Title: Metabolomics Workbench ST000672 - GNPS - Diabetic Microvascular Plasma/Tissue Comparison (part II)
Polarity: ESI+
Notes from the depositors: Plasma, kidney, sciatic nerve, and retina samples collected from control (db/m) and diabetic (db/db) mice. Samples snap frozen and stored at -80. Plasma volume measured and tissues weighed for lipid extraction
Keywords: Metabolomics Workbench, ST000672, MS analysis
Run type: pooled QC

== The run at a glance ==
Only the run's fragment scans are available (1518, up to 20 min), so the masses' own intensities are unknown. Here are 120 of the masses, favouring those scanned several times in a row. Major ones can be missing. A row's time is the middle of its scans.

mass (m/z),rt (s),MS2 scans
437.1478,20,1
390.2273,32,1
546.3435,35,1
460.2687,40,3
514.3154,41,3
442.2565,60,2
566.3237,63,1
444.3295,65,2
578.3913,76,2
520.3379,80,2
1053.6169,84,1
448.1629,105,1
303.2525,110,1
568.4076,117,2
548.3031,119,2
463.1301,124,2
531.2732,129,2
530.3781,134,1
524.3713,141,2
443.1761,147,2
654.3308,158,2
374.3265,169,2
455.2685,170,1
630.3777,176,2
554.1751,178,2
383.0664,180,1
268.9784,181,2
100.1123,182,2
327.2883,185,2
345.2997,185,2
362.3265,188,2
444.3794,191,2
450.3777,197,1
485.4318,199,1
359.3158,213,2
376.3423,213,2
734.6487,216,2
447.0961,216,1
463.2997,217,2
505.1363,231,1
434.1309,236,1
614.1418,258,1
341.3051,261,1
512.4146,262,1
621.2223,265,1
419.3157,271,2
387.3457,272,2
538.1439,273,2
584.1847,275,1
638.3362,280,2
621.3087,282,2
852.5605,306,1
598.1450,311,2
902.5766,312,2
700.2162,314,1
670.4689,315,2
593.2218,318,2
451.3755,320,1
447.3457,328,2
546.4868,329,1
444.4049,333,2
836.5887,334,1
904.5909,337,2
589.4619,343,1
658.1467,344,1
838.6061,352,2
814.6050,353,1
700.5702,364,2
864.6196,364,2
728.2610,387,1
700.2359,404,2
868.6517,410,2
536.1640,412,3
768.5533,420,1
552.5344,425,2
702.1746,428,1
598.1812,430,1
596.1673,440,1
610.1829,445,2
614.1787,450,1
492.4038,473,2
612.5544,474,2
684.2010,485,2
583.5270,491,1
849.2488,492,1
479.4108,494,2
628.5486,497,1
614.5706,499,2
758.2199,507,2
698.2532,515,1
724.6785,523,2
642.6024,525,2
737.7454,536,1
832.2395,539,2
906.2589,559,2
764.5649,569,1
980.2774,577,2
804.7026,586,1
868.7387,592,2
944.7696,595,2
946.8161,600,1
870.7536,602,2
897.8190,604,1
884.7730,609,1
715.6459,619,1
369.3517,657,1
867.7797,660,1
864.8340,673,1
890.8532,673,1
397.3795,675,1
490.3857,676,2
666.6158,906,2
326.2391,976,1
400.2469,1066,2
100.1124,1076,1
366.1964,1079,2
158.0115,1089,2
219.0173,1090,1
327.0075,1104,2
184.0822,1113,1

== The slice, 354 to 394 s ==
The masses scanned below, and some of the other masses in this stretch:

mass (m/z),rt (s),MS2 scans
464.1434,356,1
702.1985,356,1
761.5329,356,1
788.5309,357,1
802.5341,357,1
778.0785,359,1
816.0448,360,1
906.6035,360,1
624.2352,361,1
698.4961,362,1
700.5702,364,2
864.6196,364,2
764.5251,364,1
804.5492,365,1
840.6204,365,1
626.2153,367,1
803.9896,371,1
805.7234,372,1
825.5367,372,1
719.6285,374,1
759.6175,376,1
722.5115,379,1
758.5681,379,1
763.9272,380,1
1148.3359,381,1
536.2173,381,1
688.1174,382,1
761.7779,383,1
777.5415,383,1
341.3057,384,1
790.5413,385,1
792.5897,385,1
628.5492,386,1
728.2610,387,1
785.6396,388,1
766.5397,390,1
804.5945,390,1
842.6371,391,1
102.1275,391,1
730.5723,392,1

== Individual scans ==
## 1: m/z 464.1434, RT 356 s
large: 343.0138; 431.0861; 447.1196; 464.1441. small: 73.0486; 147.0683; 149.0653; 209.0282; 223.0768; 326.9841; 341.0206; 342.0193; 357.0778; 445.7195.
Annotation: Candidate ion formulas, none certain: C24H22N3O7+ 0.33. Mass differences fit NH3 to 447.1196.

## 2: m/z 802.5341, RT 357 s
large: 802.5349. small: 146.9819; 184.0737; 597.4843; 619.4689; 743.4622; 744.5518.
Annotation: Likely the lipid PC 36:5 (C44H78NO8P, [M+Na]+).
Annotated peaks: 743.4622 C41H69NaO8P+ (C3H9N lost); 802.5349 C44H78NNaO8P+ (precursor)

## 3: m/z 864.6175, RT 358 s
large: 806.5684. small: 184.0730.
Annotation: Ion formula probably C46H88NO11S+. What was isolated is the M+2 isotope of that ion.

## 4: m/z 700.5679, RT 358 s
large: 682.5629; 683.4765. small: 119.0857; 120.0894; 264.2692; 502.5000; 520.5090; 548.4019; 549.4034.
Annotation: Ion formula probably C40H78NO8+. This scan alone may not settle the call.

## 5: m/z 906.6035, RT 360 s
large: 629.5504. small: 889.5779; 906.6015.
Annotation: Tentatively the lipid PI 38:3 (C47H85O13P, [M+NH4]+).
Annotated peaks: 629.5504 C41H73O4+; 889.5779 C47H86O13P+ (NH3 lost); 906.6015 C47H89NO13P+ (precursor)

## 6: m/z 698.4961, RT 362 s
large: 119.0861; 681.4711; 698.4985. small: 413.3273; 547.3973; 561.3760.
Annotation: Ion formula probably C42H68NO7+.
Annotated peaks: 119.0861 C9H11+; 547.3973 C33H55O6+ (C9H13NO lost); 681.4711 C42H65O7+ (NH3 lost); 698.4985 C42H68NO7+ (precursor)
Ranked candidates for C42H64O7 [M+NH4]+: CCCCCCCCCCCCCCCCCC(=O)OCC(O)C1OC(c2ccc(C)c(C)c2)OC2COC(c3ccc(C)c(C)c3)OC21: 0.14; not listed: 0.86

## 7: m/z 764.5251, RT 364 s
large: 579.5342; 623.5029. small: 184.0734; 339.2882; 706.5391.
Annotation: Ion formula probably C43H75NO8P+. This scan alone may not settle the call.
Annotated peaks: 184.0734 C5H15NO4P+; 579.5342 C37H71O4+ (C6H4NO4P lost)

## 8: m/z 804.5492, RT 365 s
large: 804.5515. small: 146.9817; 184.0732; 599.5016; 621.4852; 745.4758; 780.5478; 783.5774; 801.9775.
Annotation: C44H80NNaO8P+; most likely C44H80NO8P as [M+Na]+. No structure assigned.
Annotated peaks: 146.9817 C2H5NaO4P+; 745.4758 C41H71NaO8P+ (C3H9N lost); 804.5515 C44H80NNaO8P+ (precursor)

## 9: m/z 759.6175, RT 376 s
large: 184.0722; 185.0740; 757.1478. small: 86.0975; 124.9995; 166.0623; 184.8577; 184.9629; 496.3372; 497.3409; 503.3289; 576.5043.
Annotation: Tentatively the lipid SM 37:3;O2 (C42H81N2O6P, [M+NH4]+). What was isolated is the M+1 isotope of that ion.

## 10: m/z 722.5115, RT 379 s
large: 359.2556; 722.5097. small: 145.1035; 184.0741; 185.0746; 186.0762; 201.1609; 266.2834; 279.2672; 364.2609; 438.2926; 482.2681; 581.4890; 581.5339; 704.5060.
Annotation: Ion formula C41H73NO7P+; adduct and structure open.

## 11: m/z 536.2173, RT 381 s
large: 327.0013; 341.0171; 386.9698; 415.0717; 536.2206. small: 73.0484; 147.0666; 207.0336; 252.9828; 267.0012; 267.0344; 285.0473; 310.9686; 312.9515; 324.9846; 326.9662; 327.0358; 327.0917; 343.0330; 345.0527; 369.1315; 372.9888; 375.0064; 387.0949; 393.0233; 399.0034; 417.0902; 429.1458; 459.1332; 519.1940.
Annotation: Candidate ion formulas, none certain: C25H35N3O8P+ 0.10. Mass differences fit NH3 to 519.1940.

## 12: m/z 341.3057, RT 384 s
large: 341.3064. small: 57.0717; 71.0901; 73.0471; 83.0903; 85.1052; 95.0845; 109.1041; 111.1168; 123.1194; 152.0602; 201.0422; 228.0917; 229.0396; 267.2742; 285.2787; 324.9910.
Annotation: Ion formula C21H41O3+; adduct and structure open.

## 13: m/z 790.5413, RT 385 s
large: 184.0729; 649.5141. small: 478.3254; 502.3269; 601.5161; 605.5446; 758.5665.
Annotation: Ion formula probably C45H77NO8P+. Likely class: Glycerophospholipids.
Annotated peaks: 184.0729 C5H15NO4P+; 502.3269 C26H49NO6P+

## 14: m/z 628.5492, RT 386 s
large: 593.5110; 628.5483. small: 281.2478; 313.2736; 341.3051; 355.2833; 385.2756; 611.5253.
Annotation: Ion formula probably C37H74NO6+.
Annotated peaks: 313.2736 C19H37O3+; 355.2833 C21H39O4+; 593.5110 C37H69O5+ (H2O + NH3 lost); 611.5253 C37H71O6+ (NH3 lost); 628.5483 C37H74NO6+ (precursor)

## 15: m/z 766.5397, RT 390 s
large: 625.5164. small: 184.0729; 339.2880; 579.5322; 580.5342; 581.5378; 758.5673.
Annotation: Ion formula C43H77NO8P+; adduct and structure open.

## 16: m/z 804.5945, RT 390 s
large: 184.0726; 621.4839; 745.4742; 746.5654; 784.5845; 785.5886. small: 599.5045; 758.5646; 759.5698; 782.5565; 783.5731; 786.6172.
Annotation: Ion formula probably C47H83NO7P+.
Annotated peaks: 184.0726 C5H15NO4P+; 599.5045 C39H67O4+; 621.4839 C34H70O7P+ (C13H13N lost); 746.5654 C45H79O6P+•; 758.5646 C46H79O6P+•; 759.5698 C46H80O6P+ (CH3NO lost)

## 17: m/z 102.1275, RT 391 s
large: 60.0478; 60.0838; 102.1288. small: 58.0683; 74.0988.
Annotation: Ion formula probably C6H16N+.

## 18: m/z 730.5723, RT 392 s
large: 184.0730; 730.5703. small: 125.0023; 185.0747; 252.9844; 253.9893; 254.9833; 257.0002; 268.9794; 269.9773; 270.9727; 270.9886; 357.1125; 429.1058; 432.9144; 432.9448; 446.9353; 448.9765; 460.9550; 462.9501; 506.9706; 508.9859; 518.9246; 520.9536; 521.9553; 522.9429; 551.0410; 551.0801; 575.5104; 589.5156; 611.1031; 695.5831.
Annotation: Ion formula probably C41H81NO7P+.

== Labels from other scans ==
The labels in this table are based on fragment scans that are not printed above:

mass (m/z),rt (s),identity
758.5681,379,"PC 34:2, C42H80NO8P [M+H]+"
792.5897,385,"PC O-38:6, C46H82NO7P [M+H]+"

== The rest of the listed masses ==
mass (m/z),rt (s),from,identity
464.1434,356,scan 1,unlabelled
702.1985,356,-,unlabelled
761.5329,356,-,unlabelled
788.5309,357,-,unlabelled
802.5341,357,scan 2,"likely PC 36:5, C44H78NO8P [M+Na]+"
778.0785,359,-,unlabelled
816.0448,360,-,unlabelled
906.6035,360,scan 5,"tentatively PI 38:3, C47H85O13P [M+NH4]+"
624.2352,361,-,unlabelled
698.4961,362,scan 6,tentatively C42H68NO7+
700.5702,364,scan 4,tentatively C40H78NO8+
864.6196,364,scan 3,perhaps an isotope peak of C46H88NO11S+
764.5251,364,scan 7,tentatively C43H75NO8P+
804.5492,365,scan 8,probably C44H80NO8P [M+Na]+
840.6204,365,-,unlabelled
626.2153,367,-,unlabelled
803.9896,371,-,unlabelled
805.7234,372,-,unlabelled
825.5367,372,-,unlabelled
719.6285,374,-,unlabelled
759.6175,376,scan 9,perhaps an isotope peak of C42H85N3O6P+
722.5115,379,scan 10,probably C41H73NO7P+
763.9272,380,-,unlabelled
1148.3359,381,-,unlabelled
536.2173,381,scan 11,unlabelled
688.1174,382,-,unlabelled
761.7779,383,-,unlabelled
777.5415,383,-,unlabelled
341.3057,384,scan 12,probably C21H41O3+
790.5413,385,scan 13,tentatively C45H77NO8P+
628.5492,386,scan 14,tentatively C37H74NO6+
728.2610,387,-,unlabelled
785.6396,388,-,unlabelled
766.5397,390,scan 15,probably C43H77NO8P+
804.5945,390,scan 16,tentatively C47H83NO7P+
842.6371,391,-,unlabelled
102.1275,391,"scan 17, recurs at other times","tentatively C6H16N+ (perhaps background, or a peak's tail)"
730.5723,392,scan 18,tentatively C41H81NO7P+